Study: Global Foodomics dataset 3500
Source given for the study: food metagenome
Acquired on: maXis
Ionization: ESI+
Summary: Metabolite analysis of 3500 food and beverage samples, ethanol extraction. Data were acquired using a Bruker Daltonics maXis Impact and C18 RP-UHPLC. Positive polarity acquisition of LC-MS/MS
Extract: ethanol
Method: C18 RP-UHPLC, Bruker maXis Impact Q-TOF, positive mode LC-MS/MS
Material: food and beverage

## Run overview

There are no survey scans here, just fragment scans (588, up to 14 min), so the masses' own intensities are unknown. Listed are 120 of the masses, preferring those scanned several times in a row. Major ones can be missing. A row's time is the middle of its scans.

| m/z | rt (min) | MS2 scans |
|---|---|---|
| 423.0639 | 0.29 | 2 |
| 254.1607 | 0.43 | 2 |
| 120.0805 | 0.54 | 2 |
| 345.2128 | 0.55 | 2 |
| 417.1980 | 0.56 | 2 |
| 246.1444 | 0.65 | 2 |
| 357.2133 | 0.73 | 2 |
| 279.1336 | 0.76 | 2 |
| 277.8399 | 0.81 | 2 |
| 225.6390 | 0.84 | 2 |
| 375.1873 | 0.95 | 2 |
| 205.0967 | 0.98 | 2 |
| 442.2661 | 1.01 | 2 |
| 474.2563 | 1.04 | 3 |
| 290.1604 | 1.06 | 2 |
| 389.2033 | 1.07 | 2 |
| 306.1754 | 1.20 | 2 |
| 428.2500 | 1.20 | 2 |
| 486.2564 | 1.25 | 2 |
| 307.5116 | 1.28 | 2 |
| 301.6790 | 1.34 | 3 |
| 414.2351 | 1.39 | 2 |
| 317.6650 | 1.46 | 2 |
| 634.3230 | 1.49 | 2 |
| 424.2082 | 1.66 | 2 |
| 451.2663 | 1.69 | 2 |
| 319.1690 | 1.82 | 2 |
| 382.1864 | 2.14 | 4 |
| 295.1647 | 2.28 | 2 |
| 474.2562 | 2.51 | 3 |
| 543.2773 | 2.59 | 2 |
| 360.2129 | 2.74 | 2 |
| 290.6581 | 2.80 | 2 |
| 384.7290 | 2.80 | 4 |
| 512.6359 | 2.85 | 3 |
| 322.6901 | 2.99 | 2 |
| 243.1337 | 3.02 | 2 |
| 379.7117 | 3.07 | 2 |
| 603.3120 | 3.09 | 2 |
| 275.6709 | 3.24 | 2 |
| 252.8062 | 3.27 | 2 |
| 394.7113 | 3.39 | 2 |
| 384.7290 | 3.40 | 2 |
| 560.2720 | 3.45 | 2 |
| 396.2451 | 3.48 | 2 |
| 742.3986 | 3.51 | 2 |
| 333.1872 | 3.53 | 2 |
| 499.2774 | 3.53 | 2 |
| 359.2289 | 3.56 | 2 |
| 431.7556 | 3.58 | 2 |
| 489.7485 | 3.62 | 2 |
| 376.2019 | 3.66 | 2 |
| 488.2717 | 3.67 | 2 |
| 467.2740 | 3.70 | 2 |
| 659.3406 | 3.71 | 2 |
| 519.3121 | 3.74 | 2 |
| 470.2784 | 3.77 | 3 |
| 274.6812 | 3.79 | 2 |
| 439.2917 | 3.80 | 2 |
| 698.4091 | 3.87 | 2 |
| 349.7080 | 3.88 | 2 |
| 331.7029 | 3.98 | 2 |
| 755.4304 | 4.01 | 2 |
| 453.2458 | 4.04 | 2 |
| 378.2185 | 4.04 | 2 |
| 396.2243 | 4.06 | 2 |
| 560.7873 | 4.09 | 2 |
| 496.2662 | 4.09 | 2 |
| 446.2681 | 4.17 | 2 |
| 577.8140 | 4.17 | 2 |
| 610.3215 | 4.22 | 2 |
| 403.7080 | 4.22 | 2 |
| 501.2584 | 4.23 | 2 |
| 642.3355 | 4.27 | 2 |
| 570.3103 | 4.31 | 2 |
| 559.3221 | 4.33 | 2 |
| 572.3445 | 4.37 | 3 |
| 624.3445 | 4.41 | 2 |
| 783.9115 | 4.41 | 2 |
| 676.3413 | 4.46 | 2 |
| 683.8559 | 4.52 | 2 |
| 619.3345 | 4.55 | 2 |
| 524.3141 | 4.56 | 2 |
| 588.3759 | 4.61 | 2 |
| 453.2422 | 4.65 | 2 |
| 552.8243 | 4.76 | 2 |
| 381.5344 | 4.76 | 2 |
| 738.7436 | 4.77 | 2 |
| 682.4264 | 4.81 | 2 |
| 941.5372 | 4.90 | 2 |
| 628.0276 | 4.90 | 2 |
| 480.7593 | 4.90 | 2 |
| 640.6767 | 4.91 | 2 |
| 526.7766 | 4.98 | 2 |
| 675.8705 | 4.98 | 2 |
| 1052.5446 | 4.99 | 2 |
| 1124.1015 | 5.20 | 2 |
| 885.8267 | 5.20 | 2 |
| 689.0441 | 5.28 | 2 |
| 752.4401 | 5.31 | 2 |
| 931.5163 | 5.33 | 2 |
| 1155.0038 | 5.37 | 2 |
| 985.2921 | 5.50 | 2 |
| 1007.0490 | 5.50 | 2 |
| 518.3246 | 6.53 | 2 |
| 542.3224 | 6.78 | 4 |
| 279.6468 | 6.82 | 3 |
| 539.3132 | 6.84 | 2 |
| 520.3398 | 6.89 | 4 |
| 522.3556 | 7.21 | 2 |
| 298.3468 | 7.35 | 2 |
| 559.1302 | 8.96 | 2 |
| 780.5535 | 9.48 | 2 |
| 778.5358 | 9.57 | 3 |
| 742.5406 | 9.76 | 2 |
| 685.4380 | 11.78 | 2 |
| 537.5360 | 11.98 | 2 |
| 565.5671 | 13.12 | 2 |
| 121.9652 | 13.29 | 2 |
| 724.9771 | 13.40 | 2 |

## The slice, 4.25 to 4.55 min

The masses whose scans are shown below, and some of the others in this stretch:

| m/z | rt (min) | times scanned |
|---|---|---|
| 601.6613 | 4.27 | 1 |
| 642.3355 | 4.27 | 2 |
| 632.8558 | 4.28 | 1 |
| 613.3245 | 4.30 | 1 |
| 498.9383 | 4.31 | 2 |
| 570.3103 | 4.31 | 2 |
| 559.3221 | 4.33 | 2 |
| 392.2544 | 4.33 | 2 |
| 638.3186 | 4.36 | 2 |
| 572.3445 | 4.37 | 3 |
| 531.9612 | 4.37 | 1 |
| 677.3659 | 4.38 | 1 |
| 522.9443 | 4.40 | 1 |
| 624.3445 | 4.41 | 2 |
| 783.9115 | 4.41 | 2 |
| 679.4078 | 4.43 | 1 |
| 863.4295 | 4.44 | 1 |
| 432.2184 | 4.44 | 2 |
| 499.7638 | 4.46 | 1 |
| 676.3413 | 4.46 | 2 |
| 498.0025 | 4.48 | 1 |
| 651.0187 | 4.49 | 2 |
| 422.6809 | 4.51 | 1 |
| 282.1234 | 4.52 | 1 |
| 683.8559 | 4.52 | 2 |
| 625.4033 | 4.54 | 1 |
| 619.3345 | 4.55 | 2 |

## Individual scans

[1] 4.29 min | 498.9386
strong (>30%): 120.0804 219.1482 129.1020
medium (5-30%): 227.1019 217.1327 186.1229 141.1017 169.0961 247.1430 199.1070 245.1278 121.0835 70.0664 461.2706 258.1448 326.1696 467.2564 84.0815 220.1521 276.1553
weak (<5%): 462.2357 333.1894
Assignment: By mass alone: 120.0804 C8H10N+, 84.0815 C5H10N+.

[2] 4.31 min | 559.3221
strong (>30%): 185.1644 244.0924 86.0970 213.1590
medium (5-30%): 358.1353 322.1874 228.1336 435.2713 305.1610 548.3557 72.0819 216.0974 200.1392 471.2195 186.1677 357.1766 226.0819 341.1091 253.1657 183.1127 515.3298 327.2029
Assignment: By mass alone: 86.0970 C5H12N+.

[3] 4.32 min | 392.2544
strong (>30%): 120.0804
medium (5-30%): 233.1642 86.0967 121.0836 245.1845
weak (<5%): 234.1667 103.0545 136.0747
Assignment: Tentatively Phe-Leu-Ile, CCC(C)C(NC(=O)C(CC(C)C)NC(=O)C(N)Cc1ccccc1)C(=O)O or a related isomer (C21H33N3O4, [M+H]+). Class: Polypeptides.
Assigned peaks:
- m/z 86.0967 C5H12N+
- m/z 120.0804 C8H10N+
- m/z 233.1642 C14H21N2O+
- m/z 245.1845 C12H25N2O3+

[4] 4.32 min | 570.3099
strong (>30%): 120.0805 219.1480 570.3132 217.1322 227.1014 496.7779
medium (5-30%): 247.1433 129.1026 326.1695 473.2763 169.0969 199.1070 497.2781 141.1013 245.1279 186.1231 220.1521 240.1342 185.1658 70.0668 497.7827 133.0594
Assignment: By mass alone: 129.1026 C6H13N2O+, 120.0805 C8H10N+.

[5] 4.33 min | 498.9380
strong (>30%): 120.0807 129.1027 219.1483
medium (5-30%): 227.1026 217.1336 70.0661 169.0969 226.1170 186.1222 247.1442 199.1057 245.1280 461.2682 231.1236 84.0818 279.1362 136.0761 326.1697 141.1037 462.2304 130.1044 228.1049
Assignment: By mass alone: 136.0761 C8H10NO+, 129.1027 C6H13N2O+, 120.0807 C8H10N+, 84.0818 C5H10N+, 70.0661 C4H8N+.

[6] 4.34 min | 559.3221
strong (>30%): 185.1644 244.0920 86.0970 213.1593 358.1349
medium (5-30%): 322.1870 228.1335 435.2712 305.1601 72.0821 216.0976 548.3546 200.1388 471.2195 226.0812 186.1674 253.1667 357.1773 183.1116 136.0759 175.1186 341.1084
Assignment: By mass alone: 86.0970 C5H12N+.

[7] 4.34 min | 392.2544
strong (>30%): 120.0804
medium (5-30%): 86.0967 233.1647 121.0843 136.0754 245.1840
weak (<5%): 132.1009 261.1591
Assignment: Tentatively Phe-Leu-Ile, CCC(C)C(NC(=O)C(CC(C)C)NC(=O)C(N)Cc1ccccc1)C(=O)O or a related isomer (C21H33N3O4, [M+H]+). Class: Polypeptides.
Assigned peaks:
- m/z 86.0967 C5H12N+
- m/z 120.0804 C8H10N+
- m/z 136.0754 C8H10NO+
- m/z 233.1647 C14H21N2O+
- m/z 245.1840 C12H25N2O3+

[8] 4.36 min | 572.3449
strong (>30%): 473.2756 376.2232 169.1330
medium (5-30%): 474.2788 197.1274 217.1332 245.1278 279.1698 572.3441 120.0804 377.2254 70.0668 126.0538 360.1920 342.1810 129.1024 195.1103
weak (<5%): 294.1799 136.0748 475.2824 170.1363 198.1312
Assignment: Tentatively CC(C)CC(NC(=O)C(Cc1ccccc1)NC(=O)C1CCCN1C(=O)C1CCCN1C(=O)C(N)C(C)C)C(=O)O or a related isomer (C30H45N5O6, [M+H]+). Class: Polypeptides.
Assigned peaks:
- m/z 120.0804 C8H10N+
- m/z 126.0538 C6H8NO2+
- m/z 129.1024 C6H13N2O+
- m/z 136.0748 C8H10NO+
- m/z 169.1330 C9H17N2O+
- m/z 197.1274 C10H17N2O2+
- m/z 217.1332 C13H17N2O+
- m/z 245.1278 C14H17N2O2+
- m/z 279.1698 C15H23N2O3+
- m/z 294.1799 C15H24N3O3+
- m/z 342.1810 C19H24N3O3+
- m/z 360.1920 C19H26N3O4+
- m/z 376.2232 C20H30N3O4+
- m/z 473.2756 C25H37N4O5+ (loss of C5H9NO)
- m/z 572.3441 C30H46N5O6+ (precursor)

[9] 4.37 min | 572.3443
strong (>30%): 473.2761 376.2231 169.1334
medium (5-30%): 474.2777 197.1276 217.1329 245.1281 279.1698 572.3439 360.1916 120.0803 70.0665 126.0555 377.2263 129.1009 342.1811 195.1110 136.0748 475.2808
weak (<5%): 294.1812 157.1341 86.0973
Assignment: Tentatively CC(C)CC(NC(=O)C(Cc1ccccc1)NC(=O)C1CCCN1C(=O)C1CCCN1C(=O)C(N)C(C)C)C(=O)O or a related isomer (C30H45N5O6, [M+H]+). Class: Polypeptides.
Assigned peaks:
- m/z 86.0973 C5H12N+
- m/z 120.0803 C8H10N+
- m/z 126.0555 C6H8NO2+
- m/z 136.0748 C8H10NO+
- m/z 157.1341 C8H17N2O+
- m/z 169.1334 C9H17N2O+
- m/z 197.1276 C10H17N2O2+
- m/z 217.1329 C13H17N2O+
- m/z 245.1281 C14H17N2O2+
- m/z 279.1698 C15H23N2O3+
- m/z 294.1812 C15H24N3O3+
- m/z 342.1811 C19H24N3O3+
- m/z 360.1916 C19H26N3O4+
- m/z 376.2231 C20H30N3O4+
- m/z 473.2761 C25H37N4O5+ (loss of C5H9NO)
- m/z 572.3439 C30H46N5O6+ (precursor)

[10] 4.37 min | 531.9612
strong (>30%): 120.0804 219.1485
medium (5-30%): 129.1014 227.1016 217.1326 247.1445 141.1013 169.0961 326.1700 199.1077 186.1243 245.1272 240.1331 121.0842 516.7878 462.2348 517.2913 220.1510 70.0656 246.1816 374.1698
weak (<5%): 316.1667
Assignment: By mass alone: 120.0804 C8H10N+, 70.0656 C4H8N+.

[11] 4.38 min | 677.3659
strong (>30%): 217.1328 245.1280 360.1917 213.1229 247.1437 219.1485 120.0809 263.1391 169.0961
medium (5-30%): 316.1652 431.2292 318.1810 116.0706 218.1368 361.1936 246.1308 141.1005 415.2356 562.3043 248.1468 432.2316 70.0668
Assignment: [M+H]+ of C36H48N6O7; probably CC(NC(=O)C(NC(=O)C(N)Cc1ccccc1)C(C)C)C(=O)N1CCCC1C(=O)NC(Cc1ccccc1)C(=O)N1CCCC1C(=O)O or a near isomer. Class: Polypeptides.
Assigned peaks:
- m/z 116.0706 C5H10NO2+
- m/z 120.0809 C8H10N+
- m/z 169.0961 C8H13N2O2+
- m/z 213.1229 C10H17N2O3+
- m/z 217.1328 C13H17N2O+
- m/z 219.1485 C13H19N2O+
- m/z 245.1280 C14H17N2O2+
- m/z 247.1437 C14H19N2O2+
- m/z 263.1391 C14H19N2O3+
- m/z 316.1652 C17H22N3O3+
- m/z 318.1810 C17H24N3O3+
- m/z 360.1917 C19H26N3O4+
- m/z 431.2292 C22H31N4O5+

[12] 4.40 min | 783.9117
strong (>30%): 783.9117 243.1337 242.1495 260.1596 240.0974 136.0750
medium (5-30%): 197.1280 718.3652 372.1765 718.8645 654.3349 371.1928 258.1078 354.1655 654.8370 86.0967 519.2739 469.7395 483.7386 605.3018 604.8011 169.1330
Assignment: By mass alone: 86.0967 C5H12N+.

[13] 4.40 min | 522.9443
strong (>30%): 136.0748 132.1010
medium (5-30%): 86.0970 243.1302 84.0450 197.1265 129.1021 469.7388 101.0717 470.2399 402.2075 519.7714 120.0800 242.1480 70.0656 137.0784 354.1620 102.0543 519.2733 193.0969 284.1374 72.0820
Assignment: By mass alone: 120.0800 C8H10N+, 102.0543 C4H8NO2+, 101.0717 C4H9N2O+, 86.0970 C5H12N+, 84.0450 C4H6NO+, 70.0656 C4H8N+.

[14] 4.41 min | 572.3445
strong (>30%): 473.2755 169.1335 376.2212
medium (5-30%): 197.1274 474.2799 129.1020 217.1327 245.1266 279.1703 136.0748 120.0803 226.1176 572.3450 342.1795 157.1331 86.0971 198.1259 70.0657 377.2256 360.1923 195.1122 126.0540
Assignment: Tentatively CC(C)CC(NC(=O)C(Cc1ccccc1)NC(=O)C1CCCN1C(=O)C1CCCN1C(=O)C(N)C(C)C)C(=O)O or a related isomer (C30H45N5O6, [M+H]+). Class: Polypeptides.
Assigned peaks:
- m/z 70.0657 C4H8N+
- m/z 86.0971 C5H12N+
- m/z 120.0803 C8H10N+
- m/z 126.0540 C6H8NO2+
- m/z 129.1020 C6H13N2O+
- m/z 136.0748 C8H10NO+
- m/z 157.1331 C8H17N2O+
- m/z 169.1335 C9H17N2O+
- m/z 195.1122 C10H15N2O2+
- m/z 197.1274 C10H17N2O2+
- m/z 217.1327 C13H17N2O+
- m/z 226.1176 C10H16N3O3+
- m/z 279.1703 C15H23N2O3+
- m/z 342.1795 C19H24N3O3+
- m/z 360.1923 C19H26N3O4+
- m/z 473.2755 C25H37N4O5+ (loss of C5H9NO)
- m/z 572.3450 C30H46N5O6+ (precursor)

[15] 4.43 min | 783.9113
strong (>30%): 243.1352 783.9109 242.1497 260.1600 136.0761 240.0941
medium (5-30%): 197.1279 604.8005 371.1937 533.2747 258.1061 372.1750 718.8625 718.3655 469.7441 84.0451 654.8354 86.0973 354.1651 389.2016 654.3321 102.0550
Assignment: By mass alone: 136.0761 C8H10NO+, 102.0550 C4H8NO2+, 86.0973 C5H12N+, 84.0451 C4H6NO+.

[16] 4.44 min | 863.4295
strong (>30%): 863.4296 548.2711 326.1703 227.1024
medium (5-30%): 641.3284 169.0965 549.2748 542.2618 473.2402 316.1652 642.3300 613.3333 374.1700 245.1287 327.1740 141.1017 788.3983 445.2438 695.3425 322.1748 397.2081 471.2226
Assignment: C43H59N8O11+; most likely C43H58N8O11 as [M+H]+. No structure assigned.
Assigned peaks:
- m/z 141.1017 C7H13N2O+
- m/z 169.0965 C8H13N2O2+
- m/z 245.1287 C14H17N2O2+
- m/z 316.1652 C17H22N3O3+
- m/z 788.3983 C41H54N7O9+ (loss of C2H5NO2)
- m/z 863.4296 C43H59N8O11+ (precursor)

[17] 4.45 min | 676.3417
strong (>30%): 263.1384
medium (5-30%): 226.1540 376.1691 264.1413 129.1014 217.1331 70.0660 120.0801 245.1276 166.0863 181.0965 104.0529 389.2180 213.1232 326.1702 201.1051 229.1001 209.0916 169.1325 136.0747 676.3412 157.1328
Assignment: By mass alone: 120.0801 C8H10N+, 70.0660 C4H8N+.

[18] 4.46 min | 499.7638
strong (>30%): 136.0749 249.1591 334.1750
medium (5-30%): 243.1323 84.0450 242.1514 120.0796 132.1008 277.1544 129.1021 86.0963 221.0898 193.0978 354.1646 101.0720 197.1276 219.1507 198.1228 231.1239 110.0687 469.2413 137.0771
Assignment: By mass alone: 86.0963 C5H12N+, 84.0450 C4H6NO+.

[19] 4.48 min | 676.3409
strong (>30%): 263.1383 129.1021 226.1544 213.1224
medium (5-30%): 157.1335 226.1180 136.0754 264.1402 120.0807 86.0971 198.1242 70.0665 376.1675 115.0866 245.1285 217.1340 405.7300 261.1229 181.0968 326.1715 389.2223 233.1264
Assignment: By mass alone: 120.0807 C8H10N+, 115.0866 C5H11N2O+, 86.0971 C5H12N+.

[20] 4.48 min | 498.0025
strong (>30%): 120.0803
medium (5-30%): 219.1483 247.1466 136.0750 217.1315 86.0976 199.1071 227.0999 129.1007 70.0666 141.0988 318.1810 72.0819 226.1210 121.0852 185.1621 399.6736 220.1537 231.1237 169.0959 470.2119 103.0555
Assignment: By mass alone: 120.0803 C8H10N+.

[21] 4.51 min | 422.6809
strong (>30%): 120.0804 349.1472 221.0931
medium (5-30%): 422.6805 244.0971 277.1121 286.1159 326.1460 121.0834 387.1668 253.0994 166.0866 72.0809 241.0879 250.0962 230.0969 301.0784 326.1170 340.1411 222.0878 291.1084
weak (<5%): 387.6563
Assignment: By mass alone: 120.0804 C8H10N+, 72.0809 C4H10N+.

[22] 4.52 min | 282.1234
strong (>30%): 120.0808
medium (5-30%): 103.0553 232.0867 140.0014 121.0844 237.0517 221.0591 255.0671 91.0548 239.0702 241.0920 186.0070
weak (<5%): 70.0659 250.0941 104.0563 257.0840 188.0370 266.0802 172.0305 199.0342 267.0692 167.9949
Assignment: Best ion formula, uncertain: C16H16N3O2+.
Assigned peaks:
- m/z 70.0659 C4H8N+
- m/z 91.0548 C7H7+
- m/z 120.0808 C8H10N+
- m/z 221.0591 C15H9O2+ (loss of CH7N3)
- m/z 232.0867 C15H10N3+

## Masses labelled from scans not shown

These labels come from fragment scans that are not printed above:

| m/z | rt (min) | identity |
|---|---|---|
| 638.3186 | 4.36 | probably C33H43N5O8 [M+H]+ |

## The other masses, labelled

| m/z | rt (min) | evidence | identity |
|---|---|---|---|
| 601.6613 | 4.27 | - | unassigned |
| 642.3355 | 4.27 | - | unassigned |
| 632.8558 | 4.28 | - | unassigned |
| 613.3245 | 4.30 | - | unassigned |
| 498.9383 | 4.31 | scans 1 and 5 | unassigned |
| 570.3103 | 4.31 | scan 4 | unassigned |
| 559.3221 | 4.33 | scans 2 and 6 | unassigned |
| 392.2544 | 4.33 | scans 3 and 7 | tentatively Phe-Leu-Ile or an isomer, C21H33N3O4 [M+H]+ |
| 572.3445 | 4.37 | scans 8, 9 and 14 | tentatively CC(C)CC(NC(=O)C(Cc1ccccc1)NC(=O)C1CCCN1C(=O)C1CCCN1C(=O)C(N)C(C)C)C(=O)O or an isomer, C30H45N5O6 [M+H]+ |
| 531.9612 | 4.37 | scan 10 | unassigned |
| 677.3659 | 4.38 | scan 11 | likely CC(NC(=O)C(NC(=O)C(N)Cc1ccccc1)C(C)C)C(=O)N1CCCC1C(=O)NC(Cc1ccccc1)C(=O)N1CCCC1C(=O)O or an isomer, C36H48N6O7 [M+H]+ |
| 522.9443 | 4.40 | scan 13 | unassigned |
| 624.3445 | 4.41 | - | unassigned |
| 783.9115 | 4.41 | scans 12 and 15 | unassigned |
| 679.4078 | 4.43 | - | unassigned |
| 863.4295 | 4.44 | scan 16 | probably C43H58N8O11 [M+H]+ |
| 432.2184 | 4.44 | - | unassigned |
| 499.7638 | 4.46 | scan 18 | unassigned |
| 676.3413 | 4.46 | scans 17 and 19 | unassigned |
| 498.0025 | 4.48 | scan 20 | unassigned |
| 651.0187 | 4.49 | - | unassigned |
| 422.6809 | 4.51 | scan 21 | unassigned |
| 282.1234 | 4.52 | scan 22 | tentatively C16H16N3O2+ |
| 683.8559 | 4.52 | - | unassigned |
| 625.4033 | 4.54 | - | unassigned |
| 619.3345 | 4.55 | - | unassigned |